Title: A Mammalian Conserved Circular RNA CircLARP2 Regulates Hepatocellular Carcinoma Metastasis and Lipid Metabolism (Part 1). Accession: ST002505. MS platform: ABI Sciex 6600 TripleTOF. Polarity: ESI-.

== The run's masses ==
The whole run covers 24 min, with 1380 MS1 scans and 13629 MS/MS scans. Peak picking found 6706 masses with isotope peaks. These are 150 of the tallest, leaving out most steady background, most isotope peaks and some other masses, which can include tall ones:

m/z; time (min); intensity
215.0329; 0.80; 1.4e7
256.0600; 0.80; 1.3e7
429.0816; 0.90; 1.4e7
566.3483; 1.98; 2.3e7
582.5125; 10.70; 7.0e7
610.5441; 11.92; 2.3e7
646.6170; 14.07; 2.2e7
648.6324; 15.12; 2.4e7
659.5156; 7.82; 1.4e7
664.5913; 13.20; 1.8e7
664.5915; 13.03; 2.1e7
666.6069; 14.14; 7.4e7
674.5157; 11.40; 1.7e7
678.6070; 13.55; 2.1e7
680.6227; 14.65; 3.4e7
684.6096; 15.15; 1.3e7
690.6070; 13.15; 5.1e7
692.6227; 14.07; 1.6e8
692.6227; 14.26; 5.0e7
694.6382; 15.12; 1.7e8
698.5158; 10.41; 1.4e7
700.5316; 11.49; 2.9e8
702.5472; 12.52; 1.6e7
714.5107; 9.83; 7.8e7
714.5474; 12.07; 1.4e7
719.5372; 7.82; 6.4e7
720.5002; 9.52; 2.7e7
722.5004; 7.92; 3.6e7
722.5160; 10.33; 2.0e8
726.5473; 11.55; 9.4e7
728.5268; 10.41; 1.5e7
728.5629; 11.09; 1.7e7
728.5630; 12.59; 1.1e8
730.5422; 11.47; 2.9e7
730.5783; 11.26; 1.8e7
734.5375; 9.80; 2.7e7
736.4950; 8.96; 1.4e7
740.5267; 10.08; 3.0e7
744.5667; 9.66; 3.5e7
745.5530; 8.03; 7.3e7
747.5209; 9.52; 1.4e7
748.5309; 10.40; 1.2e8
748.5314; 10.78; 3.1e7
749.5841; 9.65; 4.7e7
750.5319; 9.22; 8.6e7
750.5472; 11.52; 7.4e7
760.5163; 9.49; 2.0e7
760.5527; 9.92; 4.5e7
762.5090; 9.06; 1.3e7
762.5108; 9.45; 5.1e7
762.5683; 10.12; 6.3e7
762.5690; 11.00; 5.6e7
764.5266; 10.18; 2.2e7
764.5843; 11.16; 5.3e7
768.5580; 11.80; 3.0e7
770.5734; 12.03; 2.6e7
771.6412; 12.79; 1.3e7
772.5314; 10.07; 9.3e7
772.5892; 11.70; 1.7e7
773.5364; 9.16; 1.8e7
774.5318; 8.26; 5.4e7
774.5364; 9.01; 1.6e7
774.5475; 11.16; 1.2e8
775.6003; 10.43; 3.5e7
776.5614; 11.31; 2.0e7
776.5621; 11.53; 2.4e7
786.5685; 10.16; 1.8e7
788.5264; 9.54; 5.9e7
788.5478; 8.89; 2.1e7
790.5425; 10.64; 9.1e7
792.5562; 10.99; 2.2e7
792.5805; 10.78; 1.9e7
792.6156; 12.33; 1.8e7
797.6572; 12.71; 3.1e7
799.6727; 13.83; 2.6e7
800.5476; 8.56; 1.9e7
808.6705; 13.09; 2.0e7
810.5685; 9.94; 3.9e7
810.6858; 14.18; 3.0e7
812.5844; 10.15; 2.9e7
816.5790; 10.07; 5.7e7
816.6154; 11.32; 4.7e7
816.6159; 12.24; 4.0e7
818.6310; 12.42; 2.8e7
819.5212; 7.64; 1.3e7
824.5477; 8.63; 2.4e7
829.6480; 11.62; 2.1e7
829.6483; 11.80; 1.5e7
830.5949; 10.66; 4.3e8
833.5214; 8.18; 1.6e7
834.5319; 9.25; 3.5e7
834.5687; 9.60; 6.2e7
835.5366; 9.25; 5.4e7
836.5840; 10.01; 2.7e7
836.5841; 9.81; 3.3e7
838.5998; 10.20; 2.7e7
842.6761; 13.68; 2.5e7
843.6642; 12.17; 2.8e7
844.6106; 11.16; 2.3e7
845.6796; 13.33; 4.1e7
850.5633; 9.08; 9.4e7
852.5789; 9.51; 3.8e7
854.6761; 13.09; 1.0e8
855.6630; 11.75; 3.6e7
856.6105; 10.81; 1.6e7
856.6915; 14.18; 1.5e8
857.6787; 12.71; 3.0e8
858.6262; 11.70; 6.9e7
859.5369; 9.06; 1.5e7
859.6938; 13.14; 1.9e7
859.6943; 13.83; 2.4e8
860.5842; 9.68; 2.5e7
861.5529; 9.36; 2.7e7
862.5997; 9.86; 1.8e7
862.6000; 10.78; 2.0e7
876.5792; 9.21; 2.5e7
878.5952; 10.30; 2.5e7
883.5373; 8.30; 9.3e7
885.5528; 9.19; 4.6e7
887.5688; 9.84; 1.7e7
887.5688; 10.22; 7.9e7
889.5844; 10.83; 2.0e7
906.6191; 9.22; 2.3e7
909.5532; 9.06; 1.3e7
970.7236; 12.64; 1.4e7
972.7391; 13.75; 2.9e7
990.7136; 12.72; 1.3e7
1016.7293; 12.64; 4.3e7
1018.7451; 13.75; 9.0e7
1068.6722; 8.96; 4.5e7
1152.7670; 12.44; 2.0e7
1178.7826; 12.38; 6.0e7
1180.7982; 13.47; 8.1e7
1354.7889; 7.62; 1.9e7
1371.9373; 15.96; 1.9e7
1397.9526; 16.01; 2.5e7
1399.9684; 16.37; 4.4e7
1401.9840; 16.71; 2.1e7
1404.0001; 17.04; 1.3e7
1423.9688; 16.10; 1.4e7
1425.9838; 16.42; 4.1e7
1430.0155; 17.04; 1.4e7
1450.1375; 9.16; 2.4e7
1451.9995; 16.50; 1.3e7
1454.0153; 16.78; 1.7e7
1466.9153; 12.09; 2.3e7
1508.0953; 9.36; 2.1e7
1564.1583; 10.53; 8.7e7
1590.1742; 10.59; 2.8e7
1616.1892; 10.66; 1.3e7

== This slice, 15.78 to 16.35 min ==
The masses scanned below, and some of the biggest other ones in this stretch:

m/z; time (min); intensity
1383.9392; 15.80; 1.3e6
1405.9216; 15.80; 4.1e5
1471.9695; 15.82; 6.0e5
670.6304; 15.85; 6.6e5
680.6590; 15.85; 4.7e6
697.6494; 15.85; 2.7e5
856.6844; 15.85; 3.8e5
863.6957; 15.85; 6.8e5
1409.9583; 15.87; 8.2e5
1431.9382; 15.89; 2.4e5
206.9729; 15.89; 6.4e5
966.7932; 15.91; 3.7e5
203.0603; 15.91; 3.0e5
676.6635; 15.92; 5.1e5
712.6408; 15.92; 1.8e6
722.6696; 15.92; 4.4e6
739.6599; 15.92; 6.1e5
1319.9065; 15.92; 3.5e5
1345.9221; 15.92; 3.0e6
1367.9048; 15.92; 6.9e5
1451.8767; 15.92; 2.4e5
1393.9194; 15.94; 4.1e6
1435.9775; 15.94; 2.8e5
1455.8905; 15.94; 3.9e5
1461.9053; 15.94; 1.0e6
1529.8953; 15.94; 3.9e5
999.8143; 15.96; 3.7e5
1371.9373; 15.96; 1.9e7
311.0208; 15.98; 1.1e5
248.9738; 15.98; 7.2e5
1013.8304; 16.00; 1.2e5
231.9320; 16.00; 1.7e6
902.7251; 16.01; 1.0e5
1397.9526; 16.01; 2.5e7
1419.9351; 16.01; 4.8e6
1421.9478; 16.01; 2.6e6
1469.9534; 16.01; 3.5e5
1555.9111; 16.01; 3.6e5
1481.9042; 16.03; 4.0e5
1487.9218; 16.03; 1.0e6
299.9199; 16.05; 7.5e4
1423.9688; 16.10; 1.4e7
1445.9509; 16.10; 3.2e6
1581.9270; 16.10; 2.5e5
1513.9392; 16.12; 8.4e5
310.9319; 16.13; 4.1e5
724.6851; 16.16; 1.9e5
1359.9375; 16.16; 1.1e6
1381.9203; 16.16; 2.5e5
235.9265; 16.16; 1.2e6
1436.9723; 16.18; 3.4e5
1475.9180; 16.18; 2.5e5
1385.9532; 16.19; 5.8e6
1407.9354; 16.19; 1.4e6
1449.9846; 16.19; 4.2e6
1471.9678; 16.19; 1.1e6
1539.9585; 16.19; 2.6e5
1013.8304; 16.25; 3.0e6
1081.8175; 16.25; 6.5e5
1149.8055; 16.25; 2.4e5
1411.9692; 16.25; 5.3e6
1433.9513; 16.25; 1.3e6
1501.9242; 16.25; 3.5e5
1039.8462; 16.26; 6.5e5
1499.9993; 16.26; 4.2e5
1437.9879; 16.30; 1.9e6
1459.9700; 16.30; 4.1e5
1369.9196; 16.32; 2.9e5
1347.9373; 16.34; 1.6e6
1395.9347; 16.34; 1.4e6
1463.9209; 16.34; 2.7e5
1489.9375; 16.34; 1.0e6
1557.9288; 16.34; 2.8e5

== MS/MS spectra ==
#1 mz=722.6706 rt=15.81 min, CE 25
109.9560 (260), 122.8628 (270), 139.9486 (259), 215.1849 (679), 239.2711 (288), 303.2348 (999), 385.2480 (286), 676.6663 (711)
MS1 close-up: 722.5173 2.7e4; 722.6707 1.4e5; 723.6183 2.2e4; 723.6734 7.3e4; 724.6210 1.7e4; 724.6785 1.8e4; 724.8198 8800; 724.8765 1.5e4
Tentative composition C45H88NO5-. Much of the strong signal is not assigned to this ion.

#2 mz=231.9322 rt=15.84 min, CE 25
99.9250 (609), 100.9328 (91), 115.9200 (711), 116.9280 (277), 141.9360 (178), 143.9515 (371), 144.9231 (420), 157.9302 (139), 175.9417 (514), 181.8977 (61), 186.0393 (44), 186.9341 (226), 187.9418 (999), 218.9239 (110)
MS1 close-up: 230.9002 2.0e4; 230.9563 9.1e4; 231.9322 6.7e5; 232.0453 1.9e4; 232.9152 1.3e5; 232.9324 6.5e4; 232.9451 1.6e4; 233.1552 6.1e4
Reads as inorganic or metal-containing ion. (p = 0.80)

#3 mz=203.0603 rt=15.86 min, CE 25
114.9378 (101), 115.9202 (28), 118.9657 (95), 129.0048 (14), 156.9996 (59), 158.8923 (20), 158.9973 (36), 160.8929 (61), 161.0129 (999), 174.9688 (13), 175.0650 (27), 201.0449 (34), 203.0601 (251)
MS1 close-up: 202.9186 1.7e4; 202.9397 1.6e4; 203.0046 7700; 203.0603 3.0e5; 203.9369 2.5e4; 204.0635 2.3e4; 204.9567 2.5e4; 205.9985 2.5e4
Mass differences fit C3H6 to 161.0129. Ranked ion formulas (unconfirmed): C8H12ClN2O2- 0.08.

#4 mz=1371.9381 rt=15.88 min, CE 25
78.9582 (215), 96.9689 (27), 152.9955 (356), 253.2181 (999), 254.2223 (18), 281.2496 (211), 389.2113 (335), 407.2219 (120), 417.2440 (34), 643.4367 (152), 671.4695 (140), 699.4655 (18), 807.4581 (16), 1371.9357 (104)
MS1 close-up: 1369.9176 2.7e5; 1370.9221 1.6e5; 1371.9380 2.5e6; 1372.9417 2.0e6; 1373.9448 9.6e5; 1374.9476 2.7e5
Tentative composition C75H137O17P2-. (p = 0.61).
Annotated peaks: m/z 1371.9357 C75H137O17P2- (precursor) | m/z 407.2219 C19H36O7P- | m/z 389.2113 C19H34O6P- | m/z 281.2496 C18H33O2- | m/z 253.2181 C16H29O2- | m/z 152.9955 C3H6O5P-

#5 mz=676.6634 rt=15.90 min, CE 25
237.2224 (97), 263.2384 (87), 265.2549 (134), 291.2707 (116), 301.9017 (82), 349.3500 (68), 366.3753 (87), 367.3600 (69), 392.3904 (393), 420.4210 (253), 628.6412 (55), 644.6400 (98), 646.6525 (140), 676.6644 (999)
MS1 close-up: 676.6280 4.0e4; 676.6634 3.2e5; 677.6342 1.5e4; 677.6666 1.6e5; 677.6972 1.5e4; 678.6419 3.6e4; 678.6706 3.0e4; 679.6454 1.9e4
Elutes with scan 1, and together they fit one molecule, C44H87NO3, as [M+HCOO]- there and [M-H]- here. That would make the ion C44H86NO3-.
Annotated peaks: m/z 676.6644 C44H86NO3- (precursor) | m/z 646.6525 C43H84NO2- | m/z 628.6412 C43H82NO- | m/z 392.3904 C26H50NO- | m/z 367.3600 C24H47O2- | m/z 366.3753 C24H48NO- | m/z 291.2707 C20H35O- | m/z 265.2549 C18H33O- | m/z 263.2384 C18H31O- | m/z 237.2224 C16H29O-

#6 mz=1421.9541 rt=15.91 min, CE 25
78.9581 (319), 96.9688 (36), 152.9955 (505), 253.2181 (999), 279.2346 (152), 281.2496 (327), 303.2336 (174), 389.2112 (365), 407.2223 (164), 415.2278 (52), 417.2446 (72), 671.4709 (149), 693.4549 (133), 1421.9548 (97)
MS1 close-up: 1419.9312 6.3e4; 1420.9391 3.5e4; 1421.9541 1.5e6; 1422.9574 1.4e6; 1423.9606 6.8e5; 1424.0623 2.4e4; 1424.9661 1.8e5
Tentative composition C79H139O17P2-. (p = 0.79). Likely class: Glycerophospholipids. A better scan would help confirm this.
Annotated peaks: m/z 1421.9548 C79H139O17P2- (precursor) | m/z 417.2446 C28H33O3- | m/z 415.2278 C21H36O6P- | m/z 407.2223 C19H36O7P- | m/z 389.2112 C19H34O6P- | m/z 303.2336 C20H31O2- | m/z 281.2496 C18H33O2- | m/z 279.2346 C18H31O2- | m/z 253.2181 C16H29O2- | m/z 152.9955 C3H6O5P-

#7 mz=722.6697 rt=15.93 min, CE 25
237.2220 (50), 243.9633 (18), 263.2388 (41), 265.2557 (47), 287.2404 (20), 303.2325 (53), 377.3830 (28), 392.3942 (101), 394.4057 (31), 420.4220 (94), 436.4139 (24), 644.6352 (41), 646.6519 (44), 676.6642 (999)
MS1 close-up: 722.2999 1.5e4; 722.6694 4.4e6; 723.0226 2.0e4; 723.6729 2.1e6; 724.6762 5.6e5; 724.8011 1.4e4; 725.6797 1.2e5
Composition C45H88NO5-; not identified further. (p = 1.00). Likely class: Sphingolipids.
Annotated peaks: m/z 676.6642 C44H86NO3- | m/z 646.6519 C43H84NO2- | m/z 644.6352 C43H82NO2- | m/z 420.4220 C28H54NO- | m/z 263.2388 C18H31O-

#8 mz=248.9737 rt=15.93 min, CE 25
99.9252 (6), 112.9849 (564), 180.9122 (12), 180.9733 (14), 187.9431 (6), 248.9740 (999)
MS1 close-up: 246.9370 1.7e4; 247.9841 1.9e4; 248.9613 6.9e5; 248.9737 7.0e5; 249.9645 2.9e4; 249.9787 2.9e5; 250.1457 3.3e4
Reads as inorganic or metal-containing ion. A better scan would help confirm this. (p = 0.78) The spectrum may be mixed.

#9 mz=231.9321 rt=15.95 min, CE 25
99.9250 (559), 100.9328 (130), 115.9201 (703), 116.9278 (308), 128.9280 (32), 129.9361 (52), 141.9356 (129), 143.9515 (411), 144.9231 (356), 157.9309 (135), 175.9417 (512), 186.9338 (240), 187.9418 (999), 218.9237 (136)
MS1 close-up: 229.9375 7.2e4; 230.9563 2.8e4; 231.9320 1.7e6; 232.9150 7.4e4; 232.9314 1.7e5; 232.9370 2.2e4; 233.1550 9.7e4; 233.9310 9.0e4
Reads as inorganic or metal-containing ion. (p = 0.80)

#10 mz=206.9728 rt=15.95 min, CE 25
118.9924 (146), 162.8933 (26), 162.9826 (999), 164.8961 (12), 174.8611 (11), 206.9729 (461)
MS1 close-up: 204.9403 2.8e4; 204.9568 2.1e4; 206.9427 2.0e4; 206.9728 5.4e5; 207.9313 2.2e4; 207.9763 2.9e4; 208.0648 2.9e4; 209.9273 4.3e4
Reads as inorganic or metal-containing ion. (p = 0.80)

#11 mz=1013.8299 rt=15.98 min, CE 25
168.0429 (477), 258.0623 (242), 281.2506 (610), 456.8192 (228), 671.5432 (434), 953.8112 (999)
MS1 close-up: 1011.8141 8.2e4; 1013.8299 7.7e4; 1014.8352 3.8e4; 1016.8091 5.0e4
Tentative composition C58H114N2O9P-. A better scan would help confirm this.

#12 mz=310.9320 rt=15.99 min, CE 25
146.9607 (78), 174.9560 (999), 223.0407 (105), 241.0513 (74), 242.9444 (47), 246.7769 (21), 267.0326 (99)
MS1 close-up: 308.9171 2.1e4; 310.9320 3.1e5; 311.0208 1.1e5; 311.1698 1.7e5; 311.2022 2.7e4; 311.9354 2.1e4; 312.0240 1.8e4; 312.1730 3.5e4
Reads as inorganic or metal-containing ion. (p = 0.80) The spectrum may be mixed.

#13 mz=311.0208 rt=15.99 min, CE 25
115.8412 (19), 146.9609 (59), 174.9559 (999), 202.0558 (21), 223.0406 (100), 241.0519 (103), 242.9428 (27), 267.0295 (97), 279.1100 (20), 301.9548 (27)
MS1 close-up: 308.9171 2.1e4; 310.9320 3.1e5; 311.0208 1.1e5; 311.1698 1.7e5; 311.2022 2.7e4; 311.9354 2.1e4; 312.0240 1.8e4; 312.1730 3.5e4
Reads as inorganic or metal-containing ion. (p = 0.80) The spectrum may be mixed.

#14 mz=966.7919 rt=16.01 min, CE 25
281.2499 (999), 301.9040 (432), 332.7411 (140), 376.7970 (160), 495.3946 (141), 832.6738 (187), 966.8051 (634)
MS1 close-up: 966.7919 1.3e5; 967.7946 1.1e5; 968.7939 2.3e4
C57H109NO8P-; most likely C57H110NO8P as [M-H]-. No structure assigned. (p = 0.92). Likely class: Glycerophospholipids. A better scan would help confirm this.
Annotated peaks: m/z 832.6738 C51H93O6P-• | m/z 495.3946 C29H53NO5-• | m/z 281.2499 C18H33O2-
Chance of each structure for C57H110NO8P [M-H]-: 0.25 CCCCCCC=CCCCCCCCCCC(=O)OC(COC=CCCCCCCCCCCCCCCCC)COP(=O)(O)OCCNC(=O)CCCCCCCCCCCCCCC | 0.75 other

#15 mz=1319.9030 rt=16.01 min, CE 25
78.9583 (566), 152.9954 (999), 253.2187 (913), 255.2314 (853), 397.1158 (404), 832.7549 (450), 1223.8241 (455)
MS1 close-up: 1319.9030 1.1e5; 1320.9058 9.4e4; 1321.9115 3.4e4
Likely the lipid CL 62:2 (C71H134O17P2, [M-H]-). A better scan would help confirm this. (p = 0.76).
Annotated peaks: m/z 1223.8241 C68H121O14P2- | m/z 832.7549 C53H100O6-• | m/z 253.2187 C16H29O2- | m/z 152.9954 C3H6O5P-

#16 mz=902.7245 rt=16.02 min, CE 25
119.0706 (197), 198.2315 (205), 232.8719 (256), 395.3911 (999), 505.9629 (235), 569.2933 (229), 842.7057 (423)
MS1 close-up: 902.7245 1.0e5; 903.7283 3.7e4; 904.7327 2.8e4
Tentative composition C51H101NO9P-. (p = 0.74).
Annotated peaks: m/z 842.7057 C49H97NO7P- | m/z 395.3911 C26H51O2-

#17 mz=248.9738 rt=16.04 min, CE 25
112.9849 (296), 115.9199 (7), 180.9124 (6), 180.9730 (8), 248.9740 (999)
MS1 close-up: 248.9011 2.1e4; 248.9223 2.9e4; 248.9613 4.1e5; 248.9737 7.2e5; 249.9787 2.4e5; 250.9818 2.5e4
Reads as inorganic or metal-containing ion. A better scan would help confirm this. (p = 0.78)

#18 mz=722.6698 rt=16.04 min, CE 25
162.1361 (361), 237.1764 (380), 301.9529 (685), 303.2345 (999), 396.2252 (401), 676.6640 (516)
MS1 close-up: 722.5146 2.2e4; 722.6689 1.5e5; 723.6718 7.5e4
Composition C45H88NO5-; not identified further. Much of the strong signal is not assigned to this ion.

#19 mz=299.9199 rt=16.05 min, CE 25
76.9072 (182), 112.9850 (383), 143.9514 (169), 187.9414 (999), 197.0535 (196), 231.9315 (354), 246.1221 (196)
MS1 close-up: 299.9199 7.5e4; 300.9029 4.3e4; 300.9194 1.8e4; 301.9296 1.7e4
Reads as inorganic or metal-containing ion. (p = 0.80)

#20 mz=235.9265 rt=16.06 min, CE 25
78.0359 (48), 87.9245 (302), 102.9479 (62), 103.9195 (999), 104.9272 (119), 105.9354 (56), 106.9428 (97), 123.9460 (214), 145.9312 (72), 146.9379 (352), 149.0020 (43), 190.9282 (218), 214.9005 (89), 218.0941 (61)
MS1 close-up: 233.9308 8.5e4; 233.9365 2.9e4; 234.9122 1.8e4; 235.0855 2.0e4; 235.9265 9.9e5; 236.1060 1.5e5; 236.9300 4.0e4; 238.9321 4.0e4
Reads as inorganic or metal-containing ion. (p = 0.80)

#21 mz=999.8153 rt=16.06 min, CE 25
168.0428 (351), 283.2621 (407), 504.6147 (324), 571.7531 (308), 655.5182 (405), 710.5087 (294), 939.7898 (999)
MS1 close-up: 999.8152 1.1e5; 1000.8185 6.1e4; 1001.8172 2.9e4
Tentative composition C57H112N2O9P-.

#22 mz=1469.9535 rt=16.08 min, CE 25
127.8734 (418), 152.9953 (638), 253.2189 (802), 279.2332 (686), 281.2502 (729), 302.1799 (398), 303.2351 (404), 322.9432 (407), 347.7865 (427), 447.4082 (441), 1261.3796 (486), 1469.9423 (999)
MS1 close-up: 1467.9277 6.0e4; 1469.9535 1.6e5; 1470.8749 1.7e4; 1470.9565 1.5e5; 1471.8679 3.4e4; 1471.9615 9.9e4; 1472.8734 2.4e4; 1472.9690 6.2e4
Tentative composition C83H139O17P2-. (p = 0.63).
Annotated peaks: m/z 1469.9423 C83H139O17P2- (precursor) | m/z 447.4082 C26H55O5- | m/z 281.2502 C18H33O2- | m/z 279.2332 C18H31O2- | m/z 253.2189 C16H29O2-

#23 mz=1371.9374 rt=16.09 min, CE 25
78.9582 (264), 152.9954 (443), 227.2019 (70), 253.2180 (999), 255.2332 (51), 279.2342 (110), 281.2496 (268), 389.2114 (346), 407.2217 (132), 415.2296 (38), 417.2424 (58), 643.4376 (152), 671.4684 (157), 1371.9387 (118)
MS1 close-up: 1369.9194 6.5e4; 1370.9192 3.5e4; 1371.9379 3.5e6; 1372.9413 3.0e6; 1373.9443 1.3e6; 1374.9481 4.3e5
Tentative composition C75H137O17P2-. (p = 0.61).
Annotated peaks: m/z 1371.9387 C75H137O17P2- (precursor) | m/z 417.2424 C21H38O6P- | m/z 407.2217 C19H36O7P- | m/z 389.2114 C19H34O6P- | m/z 281.2496 C18H33O2- | m/z 279.2342 C18H31O2- | m/z 255.2332 C16H31O2- | m/z 253.2180 C16H29O2- | m/z 227.2019 C14H27O2- | m/z 152.9954 C3H6O5P-

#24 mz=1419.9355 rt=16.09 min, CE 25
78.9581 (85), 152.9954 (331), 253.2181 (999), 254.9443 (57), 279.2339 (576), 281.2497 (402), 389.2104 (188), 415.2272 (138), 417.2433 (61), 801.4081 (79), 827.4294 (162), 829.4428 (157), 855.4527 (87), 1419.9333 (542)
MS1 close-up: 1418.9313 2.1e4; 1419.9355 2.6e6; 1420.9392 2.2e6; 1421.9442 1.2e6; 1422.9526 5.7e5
A weak lead: CL 68:5, C77H140O17P2, [M+Na-2H]-. Another ion of the same compound would help confirm this. (p = 0.50).
Annotated peaks: m/z 1419.9333 C77H138NaO17P2- (precursor) | m/z 281.2497 C18H33O2- | m/z 279.2339 C18H31O2- | m/z 254.9443 C3H6NaO8P2- | m/z 253.2181 C16H29O2-

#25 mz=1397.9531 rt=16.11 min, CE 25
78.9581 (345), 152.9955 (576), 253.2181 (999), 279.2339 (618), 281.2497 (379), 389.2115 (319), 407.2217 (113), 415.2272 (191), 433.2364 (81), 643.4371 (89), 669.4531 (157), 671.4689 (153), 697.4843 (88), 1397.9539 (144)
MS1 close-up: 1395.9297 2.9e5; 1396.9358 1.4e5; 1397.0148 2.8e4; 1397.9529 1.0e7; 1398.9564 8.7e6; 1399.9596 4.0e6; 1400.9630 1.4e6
Comes out with scan 24, and the two masses fit one molecule, C77H140O17P2, as [M+Na-2H]- there and [M-H]- here. A weak lead: CL 68:5, C77H140O17P2, [M-H]-. A better scan would help confirm this. (p = 0.50).
Annotated peaks: m/z 1397.9539 C77H139O17P2- (precursor) | m/z 433.2364 C21H38O7P- | m/z 415.2272 C21H36O6P- | m/z 407.2217 C19H36O7P- | m/z 389.2115 C19H34O6P- | m/z 281.2497 C18H33O2- | m/z 279.2339 C18H31O2- | m/z 253.2181 C16H29O2- | m/z 152.9955 C3H6O5P-

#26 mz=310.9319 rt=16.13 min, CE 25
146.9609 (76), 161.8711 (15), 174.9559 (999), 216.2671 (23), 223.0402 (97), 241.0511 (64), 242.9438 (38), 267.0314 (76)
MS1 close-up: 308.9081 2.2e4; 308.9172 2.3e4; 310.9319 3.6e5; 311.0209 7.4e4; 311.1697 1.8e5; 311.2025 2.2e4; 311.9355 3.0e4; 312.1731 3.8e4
Reads as inorganic or metal-containing ion. (p = 0.80)

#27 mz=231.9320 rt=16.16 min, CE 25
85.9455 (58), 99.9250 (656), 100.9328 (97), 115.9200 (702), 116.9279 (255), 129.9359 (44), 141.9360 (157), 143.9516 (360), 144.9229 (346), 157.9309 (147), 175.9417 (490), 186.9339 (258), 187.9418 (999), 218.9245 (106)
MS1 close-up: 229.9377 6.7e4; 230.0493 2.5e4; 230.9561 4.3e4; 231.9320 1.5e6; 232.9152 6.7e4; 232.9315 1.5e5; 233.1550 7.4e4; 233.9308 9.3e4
Reads as inorganic or metal-containing ion. (p = 0.80)

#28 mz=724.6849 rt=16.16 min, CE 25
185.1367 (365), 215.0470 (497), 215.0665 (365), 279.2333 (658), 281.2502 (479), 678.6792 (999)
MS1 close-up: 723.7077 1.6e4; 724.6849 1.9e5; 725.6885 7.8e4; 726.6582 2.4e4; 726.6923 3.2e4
Composition C45H90NO5-; not identified further. (p = 0.97). Likely class: Sphingolipids.
Annotated peaks: m/z 678.6792 C44H88NO3- | m/z 281.2502 C18H33O2- | m/z 279.2333 C18H31O2-

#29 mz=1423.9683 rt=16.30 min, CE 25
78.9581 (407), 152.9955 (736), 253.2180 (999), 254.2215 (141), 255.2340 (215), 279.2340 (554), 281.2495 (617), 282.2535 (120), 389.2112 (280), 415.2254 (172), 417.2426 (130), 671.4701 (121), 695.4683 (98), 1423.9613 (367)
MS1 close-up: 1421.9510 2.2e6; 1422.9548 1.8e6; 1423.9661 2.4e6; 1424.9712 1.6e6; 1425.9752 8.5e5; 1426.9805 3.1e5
Tentative composition C79H141O17P2-. (p = 0.72).
Annotated peaks: m/z 1423.9613 C79H141O17P2- (precursor) | m/z 417.2426 C21H38O6P- | m/z 389.2112 C19H34O6P- | m/z 281.2495 C18H33O2- | m/z 279.2340 C18H31O2- | m/z 255.2340 C16H31O2- | m/z 253.2180 C16H29O2- | m/z 152.9955 C3H6O5P-

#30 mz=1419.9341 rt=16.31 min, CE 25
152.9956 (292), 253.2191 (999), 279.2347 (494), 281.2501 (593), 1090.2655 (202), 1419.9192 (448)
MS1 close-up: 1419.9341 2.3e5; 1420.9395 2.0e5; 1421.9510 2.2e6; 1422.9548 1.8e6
Tentative composition C77H138NaO17P2-. Another ion of the same compound would help confirm this. (p = 0.58).
Annotated peaks: m/z 1419.9192 C77H138NaO17P2- (precursor) | m/z 281.2501 C18H33O2- | m/z 279.2347 C18H31O2- | m/z 253.2191 C16H29O2-

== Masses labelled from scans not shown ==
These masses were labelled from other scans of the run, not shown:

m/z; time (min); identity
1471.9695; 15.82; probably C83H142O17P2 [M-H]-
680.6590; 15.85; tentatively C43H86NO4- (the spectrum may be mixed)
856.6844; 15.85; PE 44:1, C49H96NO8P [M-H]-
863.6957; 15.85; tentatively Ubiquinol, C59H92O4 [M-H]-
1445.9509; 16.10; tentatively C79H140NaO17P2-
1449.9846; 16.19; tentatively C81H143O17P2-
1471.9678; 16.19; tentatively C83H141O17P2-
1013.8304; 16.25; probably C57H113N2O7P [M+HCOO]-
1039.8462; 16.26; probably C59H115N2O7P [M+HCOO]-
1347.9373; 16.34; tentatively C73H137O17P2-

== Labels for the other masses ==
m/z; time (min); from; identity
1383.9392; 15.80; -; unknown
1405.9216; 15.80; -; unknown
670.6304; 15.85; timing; probably [M+Cl]- of the molecule that gives 680.6590 (tentatively C42H85NO2)
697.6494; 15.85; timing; probably [M+NO3]- of the molecule that gives 680.6590 (tentatively C42H85NO2)
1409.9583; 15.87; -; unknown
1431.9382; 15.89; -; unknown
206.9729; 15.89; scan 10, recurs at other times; probably an inorganic or metal-containing ion (perhaps background, or a peak's tail)
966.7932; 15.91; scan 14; probably C57H110NO8P [M-H]-
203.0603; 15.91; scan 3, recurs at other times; unknown (perhaps background, or a peak's tail)
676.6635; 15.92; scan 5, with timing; probably [M-H]- of the molecule that gives 722.6696 (tentatively C44H87NO3)
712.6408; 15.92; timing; probably [M+Cl]- of the molecule that gives 722.6696 (tentatively C44H87NO3)
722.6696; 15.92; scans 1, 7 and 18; tentatively C45H88NO5- (the spectrum may be mixed), which with 676.6635, 712.6408 and 739.6599 fits [M+HCOO]- of C44H87NO3
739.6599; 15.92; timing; probably [M+NO3]- of the molecule that gives 722.6696 (tentatively C44H87NO3)
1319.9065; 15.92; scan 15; likely CL 62:2, C71H134O17P2 [M-H]-
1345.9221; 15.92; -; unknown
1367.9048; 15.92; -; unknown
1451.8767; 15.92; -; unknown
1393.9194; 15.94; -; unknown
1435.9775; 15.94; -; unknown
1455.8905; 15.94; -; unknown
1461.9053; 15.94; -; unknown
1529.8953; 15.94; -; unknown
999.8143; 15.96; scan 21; tentatively C57H112N2O9P-
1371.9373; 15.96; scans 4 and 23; tentatively C75H137O17P2-
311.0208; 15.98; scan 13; probably an inorganic or metal-containing ion
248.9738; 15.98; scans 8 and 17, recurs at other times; probably an inorganic or metal-containing ion (perhaps background, or a peak's tail)
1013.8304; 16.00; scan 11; tentatively C58H114N2O9P-
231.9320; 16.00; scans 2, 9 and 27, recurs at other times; probably an inorganic or metal-containing ion (perhaps background, or a peak's tail)
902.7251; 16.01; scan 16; tentatively C51H101NO9P-
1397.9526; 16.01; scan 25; tentatively CL 68:5, C77H140O17P2 [M-H]-
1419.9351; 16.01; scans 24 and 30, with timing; probably [M+Na-2H]- of the molecule that gives 1397.9526 (tentatively CL 68:5)
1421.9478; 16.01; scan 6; tentatively C79H139O17P2-
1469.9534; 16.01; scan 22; tentatively C83H139O17P2-
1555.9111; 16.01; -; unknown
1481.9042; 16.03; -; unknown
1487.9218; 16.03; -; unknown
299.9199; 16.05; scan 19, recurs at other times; probably an inorganic or metal-containing ion (perhaps background, or a peak's tail)
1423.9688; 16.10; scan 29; tentatively C79H141O17P2-
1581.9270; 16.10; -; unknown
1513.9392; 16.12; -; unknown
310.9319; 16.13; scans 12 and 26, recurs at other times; probably an inorganic or metal-containing ion (perhaps background, or a peak's tail)
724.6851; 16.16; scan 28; C45H90NO5-
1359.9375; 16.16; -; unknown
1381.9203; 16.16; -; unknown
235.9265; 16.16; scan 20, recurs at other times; probably an inorganic or metal-containing ion (perhaps background, or a peak's tail)
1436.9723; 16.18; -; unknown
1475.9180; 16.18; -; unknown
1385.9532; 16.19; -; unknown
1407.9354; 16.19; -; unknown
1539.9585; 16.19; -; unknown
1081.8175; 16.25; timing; probably [M+HCOO+HCOONa]- of the molecule that gives 1013.8304 (C57H113N2O7P)
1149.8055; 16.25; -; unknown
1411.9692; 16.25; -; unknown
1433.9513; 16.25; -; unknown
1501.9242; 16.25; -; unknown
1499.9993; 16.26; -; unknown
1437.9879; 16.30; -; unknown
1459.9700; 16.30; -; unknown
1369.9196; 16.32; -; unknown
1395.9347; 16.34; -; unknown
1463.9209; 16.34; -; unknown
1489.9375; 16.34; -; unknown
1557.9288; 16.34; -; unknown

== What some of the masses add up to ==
- At 15.85 min, 3 masses probably come from one molecule, C42H85NO2: 680.6590 [M+HCOO]-, 670.6304 [M+Cl]- and 697.6494 [M+NO3]-.
- At 15.92 min, 4 masses probably come from one molecule, C44H87NO3: 722.6696 [M+HCOO]-, 676.6635 [M-H]-, 712.6408 [M+Cl]- and 739.6599 [M+NO3]-.
- At 16.01 min, 2 masses probably come from one molecule, tentatively CL 68:5 (C77H140O17P2): 1397.9526 [M-H]- and 1419.9351 [M+Na-2H]-.
- At 16.25 min, 2 masses probably come from one molecule, C57H113N2O7P: 1013.8304 [M+HCOO]- and 1081.8175 [M+HCOO+HCOONa]-.